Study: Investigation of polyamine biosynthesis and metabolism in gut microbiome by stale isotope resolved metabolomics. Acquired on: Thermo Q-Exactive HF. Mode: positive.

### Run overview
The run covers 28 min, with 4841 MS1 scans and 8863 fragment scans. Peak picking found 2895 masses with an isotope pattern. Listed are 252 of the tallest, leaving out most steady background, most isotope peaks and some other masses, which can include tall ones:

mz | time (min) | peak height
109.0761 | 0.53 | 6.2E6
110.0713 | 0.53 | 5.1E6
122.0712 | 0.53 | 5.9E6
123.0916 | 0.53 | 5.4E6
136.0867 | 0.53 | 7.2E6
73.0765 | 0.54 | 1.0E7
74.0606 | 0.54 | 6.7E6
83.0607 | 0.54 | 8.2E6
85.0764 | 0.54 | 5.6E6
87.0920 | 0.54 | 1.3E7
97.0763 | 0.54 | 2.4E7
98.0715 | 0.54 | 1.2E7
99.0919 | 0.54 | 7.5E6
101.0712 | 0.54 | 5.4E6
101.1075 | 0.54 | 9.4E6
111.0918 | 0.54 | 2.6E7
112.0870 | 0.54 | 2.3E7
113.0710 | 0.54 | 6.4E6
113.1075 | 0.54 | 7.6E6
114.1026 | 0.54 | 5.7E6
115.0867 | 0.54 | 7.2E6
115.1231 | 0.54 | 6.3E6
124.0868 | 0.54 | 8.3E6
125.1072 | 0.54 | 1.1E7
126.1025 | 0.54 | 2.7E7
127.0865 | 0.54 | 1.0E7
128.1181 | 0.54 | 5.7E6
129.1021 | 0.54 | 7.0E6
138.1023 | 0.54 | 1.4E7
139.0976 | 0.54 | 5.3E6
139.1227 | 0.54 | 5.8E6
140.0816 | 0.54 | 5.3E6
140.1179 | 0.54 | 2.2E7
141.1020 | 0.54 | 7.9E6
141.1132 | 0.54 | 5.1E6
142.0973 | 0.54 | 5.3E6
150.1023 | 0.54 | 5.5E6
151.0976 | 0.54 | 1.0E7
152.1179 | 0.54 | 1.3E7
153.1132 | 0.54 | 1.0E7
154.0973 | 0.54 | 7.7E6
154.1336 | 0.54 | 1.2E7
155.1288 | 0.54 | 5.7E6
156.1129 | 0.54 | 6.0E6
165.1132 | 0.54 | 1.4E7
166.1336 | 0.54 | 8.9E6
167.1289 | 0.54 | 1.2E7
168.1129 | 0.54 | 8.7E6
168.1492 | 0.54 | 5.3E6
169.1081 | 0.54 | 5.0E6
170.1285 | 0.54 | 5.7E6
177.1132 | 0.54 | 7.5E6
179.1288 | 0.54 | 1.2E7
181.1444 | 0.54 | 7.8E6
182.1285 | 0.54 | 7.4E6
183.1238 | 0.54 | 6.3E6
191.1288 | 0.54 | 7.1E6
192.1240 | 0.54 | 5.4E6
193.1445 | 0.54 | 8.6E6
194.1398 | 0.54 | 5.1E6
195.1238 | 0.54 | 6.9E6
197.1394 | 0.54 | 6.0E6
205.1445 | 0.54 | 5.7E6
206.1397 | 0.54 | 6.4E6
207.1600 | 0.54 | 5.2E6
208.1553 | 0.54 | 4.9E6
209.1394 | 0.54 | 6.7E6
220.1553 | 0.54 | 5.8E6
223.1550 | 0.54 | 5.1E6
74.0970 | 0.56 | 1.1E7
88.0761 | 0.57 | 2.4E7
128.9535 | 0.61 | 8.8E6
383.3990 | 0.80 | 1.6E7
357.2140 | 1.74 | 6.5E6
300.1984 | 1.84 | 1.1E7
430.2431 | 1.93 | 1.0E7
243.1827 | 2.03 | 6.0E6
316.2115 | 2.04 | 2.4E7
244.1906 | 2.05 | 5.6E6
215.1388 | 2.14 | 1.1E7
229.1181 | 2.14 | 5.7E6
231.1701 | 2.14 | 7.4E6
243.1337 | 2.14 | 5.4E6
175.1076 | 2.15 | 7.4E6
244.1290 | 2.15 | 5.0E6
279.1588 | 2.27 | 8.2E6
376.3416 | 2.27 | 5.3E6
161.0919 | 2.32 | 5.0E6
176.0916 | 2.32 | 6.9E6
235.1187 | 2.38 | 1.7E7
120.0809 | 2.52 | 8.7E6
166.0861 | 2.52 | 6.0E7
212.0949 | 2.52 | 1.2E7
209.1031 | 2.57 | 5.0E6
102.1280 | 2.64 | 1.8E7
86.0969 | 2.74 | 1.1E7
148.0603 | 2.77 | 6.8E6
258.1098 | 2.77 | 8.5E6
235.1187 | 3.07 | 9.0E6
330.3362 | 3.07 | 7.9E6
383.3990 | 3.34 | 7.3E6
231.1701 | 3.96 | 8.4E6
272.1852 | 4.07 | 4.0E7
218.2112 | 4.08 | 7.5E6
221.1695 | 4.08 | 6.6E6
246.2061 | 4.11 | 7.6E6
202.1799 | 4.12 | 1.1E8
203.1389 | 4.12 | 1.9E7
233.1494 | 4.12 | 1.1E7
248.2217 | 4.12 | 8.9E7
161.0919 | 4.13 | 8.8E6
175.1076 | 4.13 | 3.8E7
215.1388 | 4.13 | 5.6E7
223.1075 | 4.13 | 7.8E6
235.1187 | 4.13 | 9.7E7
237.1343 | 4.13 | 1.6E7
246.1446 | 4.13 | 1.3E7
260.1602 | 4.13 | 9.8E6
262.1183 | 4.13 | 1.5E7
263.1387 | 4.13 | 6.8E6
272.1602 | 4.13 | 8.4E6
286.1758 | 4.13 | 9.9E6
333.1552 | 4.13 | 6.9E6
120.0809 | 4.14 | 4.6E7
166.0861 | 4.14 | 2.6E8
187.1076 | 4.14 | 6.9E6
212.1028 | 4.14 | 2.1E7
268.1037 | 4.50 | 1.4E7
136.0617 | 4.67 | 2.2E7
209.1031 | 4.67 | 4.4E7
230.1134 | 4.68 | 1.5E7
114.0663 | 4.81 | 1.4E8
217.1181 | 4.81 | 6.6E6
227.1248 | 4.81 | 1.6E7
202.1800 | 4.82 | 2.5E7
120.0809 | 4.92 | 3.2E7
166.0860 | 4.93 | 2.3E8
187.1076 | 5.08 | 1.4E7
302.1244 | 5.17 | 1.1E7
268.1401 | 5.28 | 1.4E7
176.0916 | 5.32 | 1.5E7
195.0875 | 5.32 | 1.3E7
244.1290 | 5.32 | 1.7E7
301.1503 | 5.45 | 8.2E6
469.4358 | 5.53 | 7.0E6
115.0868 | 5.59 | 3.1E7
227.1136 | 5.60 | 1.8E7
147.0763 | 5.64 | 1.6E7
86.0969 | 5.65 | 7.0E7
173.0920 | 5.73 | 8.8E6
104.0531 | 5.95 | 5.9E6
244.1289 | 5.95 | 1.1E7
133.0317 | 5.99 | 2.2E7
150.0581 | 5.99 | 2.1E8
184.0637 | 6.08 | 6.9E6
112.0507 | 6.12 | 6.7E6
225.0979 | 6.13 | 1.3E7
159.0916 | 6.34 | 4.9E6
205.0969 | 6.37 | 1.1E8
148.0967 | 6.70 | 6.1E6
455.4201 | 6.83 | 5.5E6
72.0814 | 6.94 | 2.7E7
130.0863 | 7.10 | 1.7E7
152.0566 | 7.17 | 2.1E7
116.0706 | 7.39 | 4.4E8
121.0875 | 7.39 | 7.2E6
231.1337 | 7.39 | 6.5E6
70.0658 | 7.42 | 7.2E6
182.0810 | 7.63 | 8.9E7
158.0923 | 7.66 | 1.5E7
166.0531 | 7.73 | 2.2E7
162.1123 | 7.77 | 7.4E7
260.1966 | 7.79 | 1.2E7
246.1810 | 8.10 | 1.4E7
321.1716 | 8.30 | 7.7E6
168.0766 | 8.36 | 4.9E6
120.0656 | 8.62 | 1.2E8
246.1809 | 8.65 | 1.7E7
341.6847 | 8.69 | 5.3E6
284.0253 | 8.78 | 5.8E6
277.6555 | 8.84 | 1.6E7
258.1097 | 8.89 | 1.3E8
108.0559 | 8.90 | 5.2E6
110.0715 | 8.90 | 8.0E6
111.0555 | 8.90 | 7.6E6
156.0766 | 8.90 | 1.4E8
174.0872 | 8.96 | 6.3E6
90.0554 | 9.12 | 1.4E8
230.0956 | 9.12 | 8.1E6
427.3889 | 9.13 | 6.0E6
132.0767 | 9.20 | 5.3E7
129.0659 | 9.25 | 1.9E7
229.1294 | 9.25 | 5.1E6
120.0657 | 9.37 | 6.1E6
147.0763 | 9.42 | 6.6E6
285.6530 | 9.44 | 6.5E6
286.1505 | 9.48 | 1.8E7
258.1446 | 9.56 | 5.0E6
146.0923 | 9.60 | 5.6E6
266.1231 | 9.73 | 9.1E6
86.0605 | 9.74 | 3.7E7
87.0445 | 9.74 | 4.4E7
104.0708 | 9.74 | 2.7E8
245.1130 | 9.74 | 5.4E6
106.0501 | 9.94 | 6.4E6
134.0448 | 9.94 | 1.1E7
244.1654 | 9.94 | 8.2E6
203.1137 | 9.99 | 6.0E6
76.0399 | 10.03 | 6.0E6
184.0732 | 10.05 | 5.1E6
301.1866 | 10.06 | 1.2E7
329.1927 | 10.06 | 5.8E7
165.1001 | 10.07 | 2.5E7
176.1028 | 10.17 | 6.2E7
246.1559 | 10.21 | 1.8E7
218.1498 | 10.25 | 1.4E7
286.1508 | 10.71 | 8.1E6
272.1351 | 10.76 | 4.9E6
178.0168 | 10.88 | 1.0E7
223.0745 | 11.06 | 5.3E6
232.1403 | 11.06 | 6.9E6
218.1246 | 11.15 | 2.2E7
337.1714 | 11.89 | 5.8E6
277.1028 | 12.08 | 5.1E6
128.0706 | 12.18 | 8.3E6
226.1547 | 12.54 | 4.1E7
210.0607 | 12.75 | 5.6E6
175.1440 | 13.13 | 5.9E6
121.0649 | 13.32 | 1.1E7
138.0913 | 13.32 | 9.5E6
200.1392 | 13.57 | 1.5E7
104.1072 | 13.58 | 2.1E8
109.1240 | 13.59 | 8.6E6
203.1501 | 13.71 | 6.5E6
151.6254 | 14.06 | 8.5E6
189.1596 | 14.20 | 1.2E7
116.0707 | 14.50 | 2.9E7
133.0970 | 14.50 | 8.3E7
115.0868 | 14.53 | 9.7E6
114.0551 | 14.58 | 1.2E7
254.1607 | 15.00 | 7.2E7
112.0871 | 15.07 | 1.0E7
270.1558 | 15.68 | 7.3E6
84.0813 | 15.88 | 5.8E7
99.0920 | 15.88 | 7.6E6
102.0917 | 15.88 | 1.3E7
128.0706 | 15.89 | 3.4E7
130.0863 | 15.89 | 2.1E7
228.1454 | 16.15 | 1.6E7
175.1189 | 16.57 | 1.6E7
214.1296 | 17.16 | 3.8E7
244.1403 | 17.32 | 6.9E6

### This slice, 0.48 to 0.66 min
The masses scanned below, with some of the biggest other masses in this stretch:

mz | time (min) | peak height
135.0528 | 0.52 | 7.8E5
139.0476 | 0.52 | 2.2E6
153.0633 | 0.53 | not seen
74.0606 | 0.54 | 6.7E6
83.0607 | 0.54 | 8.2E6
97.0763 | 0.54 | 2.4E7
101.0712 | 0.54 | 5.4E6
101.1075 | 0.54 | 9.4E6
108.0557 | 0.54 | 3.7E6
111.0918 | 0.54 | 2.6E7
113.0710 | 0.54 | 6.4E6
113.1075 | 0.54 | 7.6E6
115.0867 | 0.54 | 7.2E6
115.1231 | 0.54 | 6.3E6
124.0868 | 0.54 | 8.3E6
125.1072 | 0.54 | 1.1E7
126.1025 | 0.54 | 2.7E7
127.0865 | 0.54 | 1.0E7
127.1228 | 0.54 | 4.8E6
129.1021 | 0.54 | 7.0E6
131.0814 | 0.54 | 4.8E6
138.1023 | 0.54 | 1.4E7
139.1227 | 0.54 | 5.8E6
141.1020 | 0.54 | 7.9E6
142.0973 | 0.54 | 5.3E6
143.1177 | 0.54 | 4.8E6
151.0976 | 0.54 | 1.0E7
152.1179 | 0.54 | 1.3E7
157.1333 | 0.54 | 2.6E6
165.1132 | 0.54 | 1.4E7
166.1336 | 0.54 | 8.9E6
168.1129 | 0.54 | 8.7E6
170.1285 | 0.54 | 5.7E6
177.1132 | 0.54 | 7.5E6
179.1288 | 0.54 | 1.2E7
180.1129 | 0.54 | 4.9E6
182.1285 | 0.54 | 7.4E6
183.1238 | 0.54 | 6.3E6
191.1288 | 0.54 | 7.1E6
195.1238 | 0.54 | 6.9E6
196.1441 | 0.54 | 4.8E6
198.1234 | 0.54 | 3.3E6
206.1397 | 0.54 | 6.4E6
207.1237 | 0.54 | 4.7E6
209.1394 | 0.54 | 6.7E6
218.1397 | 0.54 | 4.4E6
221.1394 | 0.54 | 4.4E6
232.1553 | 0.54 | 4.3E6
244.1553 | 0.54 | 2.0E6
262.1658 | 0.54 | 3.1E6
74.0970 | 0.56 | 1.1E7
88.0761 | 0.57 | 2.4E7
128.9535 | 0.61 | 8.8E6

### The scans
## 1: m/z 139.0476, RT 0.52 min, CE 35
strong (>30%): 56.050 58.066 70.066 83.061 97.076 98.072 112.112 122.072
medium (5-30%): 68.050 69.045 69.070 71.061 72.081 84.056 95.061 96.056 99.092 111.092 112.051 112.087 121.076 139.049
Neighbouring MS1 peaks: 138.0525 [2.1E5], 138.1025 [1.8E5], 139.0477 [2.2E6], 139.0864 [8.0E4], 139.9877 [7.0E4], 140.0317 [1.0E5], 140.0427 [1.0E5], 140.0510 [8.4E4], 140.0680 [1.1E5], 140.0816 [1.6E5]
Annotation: Small ions: 83.061 C4H7N2+, 71.061 C3H7N2+, 68.050 C4H6N+.

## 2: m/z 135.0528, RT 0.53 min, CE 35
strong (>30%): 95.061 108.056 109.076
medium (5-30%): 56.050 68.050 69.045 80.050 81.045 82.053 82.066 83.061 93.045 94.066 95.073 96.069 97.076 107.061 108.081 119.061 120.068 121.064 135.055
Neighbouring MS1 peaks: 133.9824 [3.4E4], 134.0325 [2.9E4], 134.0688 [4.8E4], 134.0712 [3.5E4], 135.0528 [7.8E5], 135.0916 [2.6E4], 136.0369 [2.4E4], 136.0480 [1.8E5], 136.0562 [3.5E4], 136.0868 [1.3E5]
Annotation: Small ions: 95.061 C5H7N2+, 93.045 C5H5N2+, 83.061 C4H7N2+, 82.066 C5H8N+, 81.045 C4H5N2+, 80.050 C5H6N+, 69.045 C3H5N2+, 68.050 C4H6N+.

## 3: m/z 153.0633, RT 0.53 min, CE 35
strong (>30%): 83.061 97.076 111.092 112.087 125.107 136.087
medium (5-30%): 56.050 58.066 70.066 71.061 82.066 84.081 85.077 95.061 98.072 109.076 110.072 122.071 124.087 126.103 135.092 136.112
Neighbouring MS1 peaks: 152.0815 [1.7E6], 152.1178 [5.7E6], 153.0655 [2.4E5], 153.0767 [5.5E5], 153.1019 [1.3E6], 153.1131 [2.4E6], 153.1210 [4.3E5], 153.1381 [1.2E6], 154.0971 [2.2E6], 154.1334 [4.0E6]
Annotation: Tentative composition C5H10N2NaO2+. Another ion of the same compound would help confirm this. The spectrum may be mixed.

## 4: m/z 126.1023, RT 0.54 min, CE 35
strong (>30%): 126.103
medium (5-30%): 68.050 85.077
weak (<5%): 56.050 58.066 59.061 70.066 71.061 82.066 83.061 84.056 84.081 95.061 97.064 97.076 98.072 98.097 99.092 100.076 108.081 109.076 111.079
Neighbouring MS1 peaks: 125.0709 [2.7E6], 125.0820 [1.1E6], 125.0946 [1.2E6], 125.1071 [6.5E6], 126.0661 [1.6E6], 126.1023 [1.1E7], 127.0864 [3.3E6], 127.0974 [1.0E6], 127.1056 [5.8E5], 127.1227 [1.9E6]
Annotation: The ion is C6H12N3+. May be an in-source fragment. (p = 1.00).
Fragment ions:
126.103: C6H12N3+ precursor
109.076: C6H9N2+ loss of NH3
99.092: C5H11N2+ loss of HCN
98.072: C4H8N3+ loss of C2H4
97.076: C5H9N2+ loss of CH3N
95.061: C5H7N2+ loss of CH5N
85.077: C4H9N2+ loss of C2H3N
84.081: C5H10N+ loss of CH2N2
84.056: C3H6N3+ loss of C3H6
83.061: C4H7N2+ loss of C2H5N
82.066: C5H8N+ loss of CH4N2
71.061: C3H7N2+ loss of C3H5N
70.066: C4H8N+ loss of C2H4N2
68.050: C4H6N+ loss of C2H6N2
59.061: C2H7N2+ loss of C4H5N
58.066: C3H8N+ loss of C3H4N2
56.050: C3H6N+ loss of C3H6N2

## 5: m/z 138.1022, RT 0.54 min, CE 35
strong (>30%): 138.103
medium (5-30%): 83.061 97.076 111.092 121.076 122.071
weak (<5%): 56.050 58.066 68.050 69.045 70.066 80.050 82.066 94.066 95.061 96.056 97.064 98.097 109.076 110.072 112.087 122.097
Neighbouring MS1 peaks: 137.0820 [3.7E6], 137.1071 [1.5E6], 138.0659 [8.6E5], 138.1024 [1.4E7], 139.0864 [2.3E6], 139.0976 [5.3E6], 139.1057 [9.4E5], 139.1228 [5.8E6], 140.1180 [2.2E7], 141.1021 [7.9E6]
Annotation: The ion is C7H12N3+. (p = 0.99).
Fragment ions:
138.103: C7H12N3+ precursor
122.071: C6H8N3+ loss of CH4
121.076: C7H9N2+ loss of NH3
112.087: C5H10N3+ loss of C2H2
111.092: C6H11N2+ loss of HCN
110.072: C5H8N3+ loss of C2H4
109.076: C6H9N2+ loss of CH3N
98.097: C6H12N+ loss of CN2
97.076: C5H9N2+ loss of C2H3N
96.056: C4H6N3+ loss of C3H6
95.061: C5H7N2+ loss of C2H5N
94.066: C6H8N+ loss of CH4N2
83.061: C4H7N2+ loss of C3H5N
82.066: C5H8N+ loss of C2H4N2
80.050: C5H6N+ loss of C2H6N2
70.066: C4H8N+ loss of C3H4N2
69.045: C3H5N2+ loss of C4H7N
68.050: C4H6N+ loss of C3H6N2
58.066: C3H8N+ loss of C4H4N2
56.050: C3H6N+ loss of C4H6N2

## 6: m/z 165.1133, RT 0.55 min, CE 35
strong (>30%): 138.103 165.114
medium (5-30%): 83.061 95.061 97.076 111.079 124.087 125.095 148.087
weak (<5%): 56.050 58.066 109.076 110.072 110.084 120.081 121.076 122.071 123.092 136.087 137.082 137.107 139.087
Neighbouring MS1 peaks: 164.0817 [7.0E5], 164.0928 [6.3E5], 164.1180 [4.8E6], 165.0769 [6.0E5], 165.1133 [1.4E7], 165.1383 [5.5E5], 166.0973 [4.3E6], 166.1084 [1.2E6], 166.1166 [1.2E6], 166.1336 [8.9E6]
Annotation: The ion is C8H13N4+. (p = 1.00).
Fragment ions:
165.114: C8H13N4+ precursor
148.087: C8H10N3+ loss of NH3
138.103: C7H12N3+ loss of HCN
137.082: C6H9N4+ loss of C2H4
136.087: C7H10N3+ loss of CH3N
124.087: C6H10N3+ loss of C2H3N
123.092: C7H11N2+ loss of CH2N2
122.071: C6H8N3+ loss of C2H5N
121.076: C7H9N2+ loss of CH4N2
110.072: C5H8N3+ loss of C3H5N
109.076: C6H9N2+ loss of C2H4N2
97.076: C5H9N2+ loss of C3H4N2
95.061: C5H7N2+ loss of C3H6N2
83.061: C4H7N2+ loss of C4H6N2
58.066: C3H8N+
56.050: C3H6N+

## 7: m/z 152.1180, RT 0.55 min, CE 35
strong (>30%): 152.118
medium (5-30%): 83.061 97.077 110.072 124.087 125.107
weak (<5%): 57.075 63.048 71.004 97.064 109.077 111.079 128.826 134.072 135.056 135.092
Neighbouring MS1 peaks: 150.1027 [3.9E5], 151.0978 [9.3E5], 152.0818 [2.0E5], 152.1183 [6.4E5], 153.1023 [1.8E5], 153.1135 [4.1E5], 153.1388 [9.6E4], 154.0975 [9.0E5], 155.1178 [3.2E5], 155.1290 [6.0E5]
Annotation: The ion is C8H14N3+. (p = 0.94).
Fragment ions:
152.118: C8H14N3+ precursor
135.092: C8H11N2+ loss of NH3
125.107: C7H13N2+ loss of HCN
124.087: C6H10N3+ loss of C2H4
110.072: C5H8N3+ loss of C3H6
109.077: C6H9N2+ loss of C2H5N
97.077: C5H9N2+ loss of C3H5N
83.061: C4H7N2+ loss of C4H7N

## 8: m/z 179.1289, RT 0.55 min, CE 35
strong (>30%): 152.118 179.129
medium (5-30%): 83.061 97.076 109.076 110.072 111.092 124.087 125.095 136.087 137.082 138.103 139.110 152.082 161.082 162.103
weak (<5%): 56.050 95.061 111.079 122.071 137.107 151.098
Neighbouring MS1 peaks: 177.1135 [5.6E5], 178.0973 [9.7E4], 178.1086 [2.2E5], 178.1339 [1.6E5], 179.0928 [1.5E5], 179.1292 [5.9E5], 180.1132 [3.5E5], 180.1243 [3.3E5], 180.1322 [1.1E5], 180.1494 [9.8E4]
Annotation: The ion is C9H15N4+. (p = 0.93).
Fragment ions:
179.129: C9H15N4+ precursor
162.103: C9H12N3+ loss of NH3
152.118: C8H14N3+ loss of HCN
151.098: C7H11N4+ loss of C2H4
138.103: C7H12N3+ loss of C2H3N
137.107: C8H13N2+ loss of CH2N2
137.082: C6H9N4+ loss of C3H6
136.087: C7H10N3+ loss of C2H5N
124.087: C6H10N3+ loss of C3H5N
122.071: C6H8N3+ loss of C3H7N
111.092: C6H11N2+ loss of C3H4N2
110.072: C5H8N3+ loss of C4H7N
109.076: C6H9N2+ loss of C3H6N2
97.076: C5H9N2+ loss of C4H6N2
95.061: C5H7N2+ loss of C4H8N2
83.061: C4H7N2+ loss of C5H8N2
56.050: C3H6N+

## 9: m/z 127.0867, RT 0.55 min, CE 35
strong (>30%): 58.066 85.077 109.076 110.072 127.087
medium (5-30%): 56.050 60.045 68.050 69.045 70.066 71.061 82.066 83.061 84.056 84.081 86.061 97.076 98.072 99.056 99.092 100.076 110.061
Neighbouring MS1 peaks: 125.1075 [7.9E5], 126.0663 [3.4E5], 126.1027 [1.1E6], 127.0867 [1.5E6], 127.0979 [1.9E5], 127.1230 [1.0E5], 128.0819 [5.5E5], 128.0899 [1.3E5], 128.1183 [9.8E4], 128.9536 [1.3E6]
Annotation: The ion is C6H11N2O+. (p = 0.99).
Fragment ions:
127.087: C6H11N2O+ precursor
110.061: C6H8NO+ loss of NH3
109.076: C6H9N2+ loss of H2O
100.076: C5H10NO+ loss of HCN
99.092: C5H11N2+ loss of CO
99.056: C4H7N2O+ loss of C2H4
97.076: C5H9N2+ loss of CH2O
86.061: C4H8NO+ loss of C2H3N
85.077: C4H9N2+ loss of C2H2O
84.081: C5H10N+ loss of HNCO
83.061: C4H7N2+ loss of C2H4O
82.066: C5H8N+ loss of CH3NO
71.061: C3H7N2+ loss of C3H4O
70.066: C4H8N+ loss of C2H3NO
69.045: C3H5N2+ loss of C3H6O
68.050: C4H6N+ loss of C2H5NO
60.045: C2H6NO+ loss of C4H5N
58.066: C3H8N+ loss of C3H3NO
56.050: C3H6N+ loss of C3H5NO

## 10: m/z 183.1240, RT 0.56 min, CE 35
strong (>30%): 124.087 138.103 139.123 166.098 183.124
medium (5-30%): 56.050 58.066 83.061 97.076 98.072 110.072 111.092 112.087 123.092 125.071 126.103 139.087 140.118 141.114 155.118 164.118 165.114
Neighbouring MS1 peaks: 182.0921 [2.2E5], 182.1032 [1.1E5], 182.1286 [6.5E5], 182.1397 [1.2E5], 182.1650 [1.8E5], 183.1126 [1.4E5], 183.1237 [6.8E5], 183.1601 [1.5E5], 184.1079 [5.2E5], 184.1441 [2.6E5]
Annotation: Ion C8H15N4O+, likely [M+H]+ of C8H14N4O; structure open. (p = 0.85).
Fragment ions:
183.124: C8H15N4O+ precursor
166.098: C8H12N3O+ loss of NH3
165.114: C8H13N4+ loss of H2O
141.114: C6H13N4+ loss of C2H2O
140.118: C7H14N3+ loss of HNCO
139.087: C7H11N2O+ loss of CH4N2
138.103: C7H12N3+ loss of CH3NO
126.103: C6H12N3+ loss of C2H3NO
125.071: C6H9N2O+ loss of C2H6N2
124.087: C6H10N3+ loss of C2H5NO
123.092: C7H11N2+ loss of CH4N2O
112.087: C5H10N3+ loss of C3H5NO
111.092: C6H11N2+ loss of C2H4N2O
110.072: C5H8N3+ loss of C3H7NO
98.072: C4H8N3+ loss of C4H7NO
97.076: C5H9N2+ loss of C3H6N2O
83.061: C4H7N2+
58.066: C3H8N+
56.050: C3H6N+
Chance of each structure for C8H14N4O [M+H]+:
CC(=O)NN(C)CCc1cnc[nH]1 (in silico): 0.10
not listed: 0.90

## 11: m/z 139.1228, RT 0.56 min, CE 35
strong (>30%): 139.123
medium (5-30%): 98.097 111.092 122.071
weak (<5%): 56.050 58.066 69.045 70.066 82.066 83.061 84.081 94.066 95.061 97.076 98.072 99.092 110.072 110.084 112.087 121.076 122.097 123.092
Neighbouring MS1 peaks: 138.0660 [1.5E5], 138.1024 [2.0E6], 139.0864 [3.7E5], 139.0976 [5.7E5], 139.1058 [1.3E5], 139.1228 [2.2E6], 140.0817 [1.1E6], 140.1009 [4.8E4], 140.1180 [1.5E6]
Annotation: The ion is C8H15N2+. May be an in-source fragment. (p = 0.95).
Fragment ions:
139.123: C8H15N2+ precursor
123.092: C7H11N2+ loss of CH4
122.097: C8H12N+ loss of NH3
111.092: C6H11N2+ loss of C2H4
99.092: C5H11N2+ loss of C3H4
98.097: C6H12N+ loss of C2H3N
97.076: C5H9N2+ loss of C3H6
95.061: C5H7N2+ loss of C3H8
94.066: C6H8N+ loss of C2H7N
84.081: C5H10N+ loss of C3H5N
83.061: C4H7N2+ loss of C4H8
82.066: C5H8N+ loss of C3H7N
70.066: C4H8N+ loss of C4H7N
69.045: C3H5N2+ loss of C5H10
58.066: C3H8N+ loss of C5H7N
56.050: C3H6N+ loss of C5H9N

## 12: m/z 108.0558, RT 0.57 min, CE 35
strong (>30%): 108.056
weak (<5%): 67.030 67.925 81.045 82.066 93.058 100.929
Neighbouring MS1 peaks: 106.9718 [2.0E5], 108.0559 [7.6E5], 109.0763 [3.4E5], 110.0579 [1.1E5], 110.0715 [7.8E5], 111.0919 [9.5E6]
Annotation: The ion is C5H6N3+. May be an in-source fragment. (p = 0.97).
Fragment ions:
108.056: C5H6N3+ precursor
81.045: C4H5N2+ loss of HCN
67.030: C3H3N2+ loss of C2H3N

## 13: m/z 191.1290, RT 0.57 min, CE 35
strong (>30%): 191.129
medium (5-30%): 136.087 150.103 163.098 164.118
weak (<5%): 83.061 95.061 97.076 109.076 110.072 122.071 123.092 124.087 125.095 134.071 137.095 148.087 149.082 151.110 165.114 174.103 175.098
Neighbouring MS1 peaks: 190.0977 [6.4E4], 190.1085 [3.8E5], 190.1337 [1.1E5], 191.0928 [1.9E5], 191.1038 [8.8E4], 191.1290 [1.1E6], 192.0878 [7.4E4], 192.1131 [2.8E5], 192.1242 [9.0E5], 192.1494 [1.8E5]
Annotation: Tentative composition C10H15N4+. (p = 0.78).
Fragment ions:
191.129: C10H15N4+ precursor
175.098: C9H11N4+ loss of CH4
174.103: C10H12N3+ loss of NH3
165.114: C8H13N4+ loss of C2H2
164.118: C9H14N3+ loss of HCN
163.098: C8H11N4+ loss of C2H4
151.110: C8H13N3+•
150.103: C8H12N3+ loss of C2H3N
149.082: C7H9N4+ loss of C3H6
148.087: C8H10N3+ loss of C2H5N
137.095: C7H11N3+•
136.087: C7H10N3+ loss of C3H5N
134.071: C7H8N3+ loss of C3H7N
124.087: C6H10N3+ loss of C4H5N
123.092: C7H11N2+ loss of C3H4N2
122.071: C6H8N3+ loss of C4H7N
110.072: C5H8N3+ loss of C5H7N
109.076: C6H9N2+ loss of C4H6N2
97.076: C5H9N2+ loss of C5H6N2
95.061: C5H7N2+ loss of C5H8N2
83.061: C4H7N2+

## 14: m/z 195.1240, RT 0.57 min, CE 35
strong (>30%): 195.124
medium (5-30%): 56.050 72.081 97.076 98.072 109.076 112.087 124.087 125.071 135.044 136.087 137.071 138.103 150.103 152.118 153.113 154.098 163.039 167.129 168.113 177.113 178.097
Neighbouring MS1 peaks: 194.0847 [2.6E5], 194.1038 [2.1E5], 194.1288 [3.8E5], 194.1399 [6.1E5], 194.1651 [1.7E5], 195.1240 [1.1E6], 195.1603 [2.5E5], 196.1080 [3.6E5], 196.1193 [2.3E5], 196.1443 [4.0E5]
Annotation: Tentative composition C9H15N4O+. (p = 0.77).
Fragment ions:
195.124: C9H15N4O+ precursor
178.097: C9H12N3O+ loss of NH3
168.113: C8H14N3O+ loss of HCN
167.129: C8H15N4+ loss of CO
154.098: C7H12N3O+ loss of C2H3N
153.113: C7H13N4+ loss of C2H2O
152.118: C8H14N3+ loss of HNCO
150.103: C8H12N3+ loss of CH3NO
138.103: C7H12N3+ loss of C2H3NO
137.071: C7H9N2O+ loss of C2H6N2
136.087: C7H10N3+ loss of C2H5NO
125.071: C6H9N2O+ loss of C3H6N2
124.087: C6H10N3+ loss of C3H5NO
112.087: C5H10N3+ loss of C4H5NO
109.076: C6H9N2+ loss of C3H6N2O
98.072: C4H8N3+ loss of C5H7NO
97.076: C5H9N2+ loss of C4H6N2O
72.081: C4H10N+
56.050: C3H6N+

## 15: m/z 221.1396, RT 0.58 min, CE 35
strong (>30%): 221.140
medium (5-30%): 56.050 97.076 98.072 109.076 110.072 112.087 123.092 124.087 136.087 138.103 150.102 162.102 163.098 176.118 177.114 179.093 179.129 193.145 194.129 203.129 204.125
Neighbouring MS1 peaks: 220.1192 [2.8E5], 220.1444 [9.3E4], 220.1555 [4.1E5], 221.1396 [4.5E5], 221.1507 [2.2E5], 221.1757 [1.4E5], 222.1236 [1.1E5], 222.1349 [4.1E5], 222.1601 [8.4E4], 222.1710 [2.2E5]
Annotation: The ion is C11H17N4O+. Another ion of the same compound would help confirm this. (p = 0.94).
Fragment ions:
221.140: C11H17N4O+ precursor
203.129: C11H15N4+ loss of H2O
194.129: C10H16N3O+ loss of HCN
193.145: C10H17N4+ loss of CO
179.129: C9H15N4+ loss of C2H2O
179.093: C8H11N4O+ loss of C3H6
176.118: C10H14N3+ loss of CH3NO
163.098: C8H11N4+ loss of C3H6O
162.102: C9H12N3+ loss of C2H5NO
150.102: C8H12N3+ loss of C3H5NO
138.103: C7H12N3+ loss of C4H5NO
136.087: C7H10N3+ loss of C4H7NO
124.087: C6H10N3+ loss of C5H7NO
123.092: C7H11N2+ loss of C4H6N2O
112.087: C5H10N3+
110.072: C5H8N3+
109.076: C6H9N2+
98.072: C4H8N3+
97.076: C5H9N2+
56.050: C3H6N+

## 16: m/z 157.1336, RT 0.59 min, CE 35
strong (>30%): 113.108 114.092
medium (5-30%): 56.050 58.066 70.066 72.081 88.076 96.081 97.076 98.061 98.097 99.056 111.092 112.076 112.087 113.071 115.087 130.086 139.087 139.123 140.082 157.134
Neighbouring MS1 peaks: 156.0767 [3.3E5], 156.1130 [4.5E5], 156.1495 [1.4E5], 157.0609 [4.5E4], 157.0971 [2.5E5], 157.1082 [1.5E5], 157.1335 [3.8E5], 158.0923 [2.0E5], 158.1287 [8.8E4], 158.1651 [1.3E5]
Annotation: The ion is C8H17N2O+. (p = 0.98).
Fragment ions:
157.134: C8H17N2O+ precursor
139.123: C8H15N2+ loss of H2O
115.087: C5H11N2O+ loss of C3H6
114.092: C6H12NO+ loss of C2H5N
113.108: C6H13N2+ loss of C2H4O
113.071: C5H9N2O+ loss of C3H8
112.076: C6H10NO+ loss of C2H7N
111.092: C6H11N2+ loss of C2H6O
99.056: C4H7N2O+ loss of C4H10
98.097: C6H12N+ loss of C2H5NO
98.061: C5H8NO+ loss of C3H9N
97.076: C5H9N2+ loss of C3H8O
96.081: C6H10N+ loss of C2H7NO
88.076: C4H10NO+ loss of C4H7N
72.081: C4H10N+ loss of C4H7NO
70.066: C4H8N+ loss of C4H9NO
58.066: C3H8N+ loss of C5H9NO
56.050: C3H6N+

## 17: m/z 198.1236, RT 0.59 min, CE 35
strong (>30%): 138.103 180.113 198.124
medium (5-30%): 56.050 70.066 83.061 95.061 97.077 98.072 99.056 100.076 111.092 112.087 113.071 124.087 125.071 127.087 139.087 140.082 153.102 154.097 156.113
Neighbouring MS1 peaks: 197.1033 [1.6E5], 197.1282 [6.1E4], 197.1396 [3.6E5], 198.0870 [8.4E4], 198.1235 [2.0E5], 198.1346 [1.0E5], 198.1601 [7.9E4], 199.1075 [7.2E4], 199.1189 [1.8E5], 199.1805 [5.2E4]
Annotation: The ion is C9H16N3O2+. (p = 0.91).
Fragment ions:
198.124: C9H16N3O2+ precursor
180.113: C9H14N3O+ loss of H2O
156.113: C7H14N3O+ loss of C2H2O
154.097: C7H12N3O+ loss of C2H4O
153.102: C8H13N2O+ loss of CH3NO
140.082: C6H10N3O+ loss of C3H6O
139.087: C7H11N2O+ loss of C2H5NO
138.103: C7H12N3+ loss of C2H4O2
127.087: C6H11N2O+ loss of C3H5NO
125.071: C6H9N2O+ loss of C3H7NO
124.087: C6H10N3+ loss of C3H6O2
113.071: C5H9N2O+ loss of C4H7NO
112.087: C5H10N3+ loss of C4H6O2
111.092: C6H11N2+ loss of C3H5NO2
100.076: C5H10NO+ loss of C4H6N2O
99.056: C4H7N2O+ loss of C5H9NO
98.072: C4H8N3+
97.077: C5H9N2+
95.061: C5H7N2+
83.061: C4H7N2+
70.066: C4H8N+
56.050: C3H6N+

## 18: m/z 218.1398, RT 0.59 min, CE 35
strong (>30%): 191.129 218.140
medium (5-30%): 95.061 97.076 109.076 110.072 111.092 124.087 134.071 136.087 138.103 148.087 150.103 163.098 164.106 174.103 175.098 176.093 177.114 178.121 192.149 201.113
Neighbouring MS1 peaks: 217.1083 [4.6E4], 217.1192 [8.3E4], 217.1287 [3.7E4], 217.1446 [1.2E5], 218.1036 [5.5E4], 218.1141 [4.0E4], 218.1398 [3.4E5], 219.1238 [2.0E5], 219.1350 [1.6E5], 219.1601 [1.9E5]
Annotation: The ion is C11H16N5+. Another ion of the same compound would help confirm this. (p = 0.94).
Fragment ions:
218.140: C11H16N5+ precursor
201.113: C11H13N4+ loss of NH3
191.129: C10H15N4+ loss of HCN
178.121: C9H14N4+•
176.093: C8H10N5+ loss of C3H6
175.098: C9H11N4+ loss of C2H5N
174.103: C10H12N3+ loss of CH4N2
164.106: C8H12N4+•
163.098: C8H11N4+ loss of C3H5N
150.103: C8H12N3+ loss of C3H4N2
148.087: C8H10N3+ loss of C3H6N2
138.103: C7H12N3+ loss of C4H4N2
136.087: C7H10N3+ loss of C4H6N2
134.071: C7H8N3+ loss of C4H8N2
124.087: C6H10N3+ loss of C5H6N2
111.092: C6H11N2+
110.072: C5H8N3+
109.076: C6H9N2+
97.076: C5H9N2+
95.061: C5H7N2+

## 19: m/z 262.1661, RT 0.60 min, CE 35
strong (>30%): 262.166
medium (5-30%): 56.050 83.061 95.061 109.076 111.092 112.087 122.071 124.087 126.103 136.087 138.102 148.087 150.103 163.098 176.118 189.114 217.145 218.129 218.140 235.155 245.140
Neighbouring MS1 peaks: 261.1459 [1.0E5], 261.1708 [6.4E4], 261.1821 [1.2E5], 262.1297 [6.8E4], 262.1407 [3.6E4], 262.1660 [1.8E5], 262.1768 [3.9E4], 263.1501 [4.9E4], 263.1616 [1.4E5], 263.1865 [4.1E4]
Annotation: The ion is best explained as C13H20N5O+.
Fragment ions:
262.166: C13H20N5O+ precursor
245.140: C13H17N4O+ loss of NH3
218.140: C11H16N5+ loss of C2H4O
218.129: C12H16N3O+ loss of CH4N2
217.145: C12H17N4+ loss of CH3NO
189.114: C10H13N4+ loss of C3H7NO
176.118: C10H14N3+ loss of C3H6N2O
163.098: C8H11N4+ loss of C5H9NO
150.103: C8H12N3+
148.087: C8H10N3+
138.102: C7H12N3+
136.087: C7H10N3+
126.103: C6H12N3+
124.087: C6H10N3+
122.071: C6H8N3+
112.087: C5H10N3+
111.092: C6H11N2+
109.076: C6H9N2+
95.061: C5H7N2+
83.061: C4H7N2+
56.050: C3H6N+

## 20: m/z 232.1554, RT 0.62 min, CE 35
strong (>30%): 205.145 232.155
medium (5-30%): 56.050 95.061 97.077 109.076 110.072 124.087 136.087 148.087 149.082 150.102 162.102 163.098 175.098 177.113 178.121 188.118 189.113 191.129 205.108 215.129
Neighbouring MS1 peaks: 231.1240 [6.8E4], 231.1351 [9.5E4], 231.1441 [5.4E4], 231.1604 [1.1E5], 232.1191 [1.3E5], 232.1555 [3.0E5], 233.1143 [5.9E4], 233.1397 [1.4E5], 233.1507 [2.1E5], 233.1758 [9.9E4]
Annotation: Tentative composition C12H18N5+. Another ion of the same compound would help confirm this. (p = 0.76).
Fragment ions:
232.155: C12H18N5+ precursor
215.129: C12H15N4+ loss of NH3
205.145: C11H17N4+ loss of HCN
191.129: C10H15N4+ loss of C2H3N
189.113: C10H13N4+ loss of C2H5N
188.118: C11H14N3+ loss of CH4N2
178.121: C9H14N4+•
175.098: C9H11N4+ loss of C3H7N
163.098: C8H11N4+ loss of C4H7N
162.102: C9H12N3+ loss of C3H6N2
150.102: C8H12N3+ loss of C4H6N2
149.082: C7H9N4+ loss of C5H9N
148.087: C8H10N3+ loss of C4H8N2
136.087: C7H10N3+ loss of C5H8N2
124.087: C6H10N3+
110.072: C5H8N3+
109.076: C6H9N2+
97.077: C5H9N2+
95.061: C5H7N2+
56.050: C3H6N+

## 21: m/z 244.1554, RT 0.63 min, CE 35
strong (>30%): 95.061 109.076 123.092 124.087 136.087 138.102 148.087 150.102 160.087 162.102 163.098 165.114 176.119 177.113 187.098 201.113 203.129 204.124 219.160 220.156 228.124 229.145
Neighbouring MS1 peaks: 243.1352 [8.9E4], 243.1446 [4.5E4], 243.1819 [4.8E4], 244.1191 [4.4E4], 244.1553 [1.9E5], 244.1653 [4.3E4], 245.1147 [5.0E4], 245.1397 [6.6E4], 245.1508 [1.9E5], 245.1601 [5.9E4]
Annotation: Small ions: 165.114 C8H13N4+, 163.098 C8H11N4+, 160.087 C9H10N3+, 150.102 C8H12N3+, 138.102 C7H12N3+, 136.087 C7H10N3+, 124.087 C6H10N3+, 123.092 C7H11N2+, 109.076 C6H9N2+, 95.061 C5H7N2+.

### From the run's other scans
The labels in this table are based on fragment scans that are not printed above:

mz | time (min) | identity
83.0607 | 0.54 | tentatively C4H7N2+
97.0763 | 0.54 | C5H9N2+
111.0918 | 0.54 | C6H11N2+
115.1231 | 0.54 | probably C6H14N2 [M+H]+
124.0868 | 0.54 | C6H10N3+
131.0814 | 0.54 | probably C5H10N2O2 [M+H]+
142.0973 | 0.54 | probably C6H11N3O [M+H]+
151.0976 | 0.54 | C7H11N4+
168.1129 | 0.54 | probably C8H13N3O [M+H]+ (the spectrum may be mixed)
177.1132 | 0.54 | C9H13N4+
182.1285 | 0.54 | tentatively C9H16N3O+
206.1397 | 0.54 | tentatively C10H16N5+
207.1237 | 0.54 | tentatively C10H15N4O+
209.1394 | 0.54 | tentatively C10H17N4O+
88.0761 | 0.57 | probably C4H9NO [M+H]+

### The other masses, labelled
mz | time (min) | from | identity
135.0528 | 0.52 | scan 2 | unknown
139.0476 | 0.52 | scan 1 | unknown
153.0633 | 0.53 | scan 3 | tentatively C5H10N2NaO2+ (the spectrum may be mixed) (not in the survey scan, so doubtful)
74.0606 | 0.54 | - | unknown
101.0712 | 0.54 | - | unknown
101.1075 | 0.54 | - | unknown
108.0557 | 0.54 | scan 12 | probably C5H6N3+
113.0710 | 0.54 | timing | probably [M+H-H2O]+ of the molecule that gives 131.0814 (C5H10N2O2)
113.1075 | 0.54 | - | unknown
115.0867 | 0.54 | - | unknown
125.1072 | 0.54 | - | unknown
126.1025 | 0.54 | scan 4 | C6H12N3+
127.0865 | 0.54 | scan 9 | C6H11N2O+
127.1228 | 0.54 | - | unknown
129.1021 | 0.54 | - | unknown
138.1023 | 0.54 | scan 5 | C7H12N3+
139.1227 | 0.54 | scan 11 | C8H15N2+
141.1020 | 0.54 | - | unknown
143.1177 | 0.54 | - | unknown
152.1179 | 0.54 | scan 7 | C8H14N3+
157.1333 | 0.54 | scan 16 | C8H17N2O+
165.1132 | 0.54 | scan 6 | C8H13N4+
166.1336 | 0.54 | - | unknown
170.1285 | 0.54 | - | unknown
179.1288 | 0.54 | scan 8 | C9H15N4+
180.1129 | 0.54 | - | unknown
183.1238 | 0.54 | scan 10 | probably C8H14N4O [M+H]+
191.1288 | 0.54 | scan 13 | tentatively C10H15N4+
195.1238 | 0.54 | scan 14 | tentatively C9H15N4O+
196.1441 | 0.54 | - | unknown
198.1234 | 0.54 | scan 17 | C9H16N3O2+
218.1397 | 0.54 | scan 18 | probably C11H16N5+
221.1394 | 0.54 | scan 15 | probably C11H17N4O+
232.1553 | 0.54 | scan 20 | tentatively C12H18N5+
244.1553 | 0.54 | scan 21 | unknown
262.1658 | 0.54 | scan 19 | C13H20N5O+
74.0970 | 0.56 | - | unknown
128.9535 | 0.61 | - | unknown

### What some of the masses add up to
- At 0.54 min, 2 masses probably come from one molecule, C5H10N2O2: 131.0814 [M+H]+ and 113.0710 [M+H-H2O]+.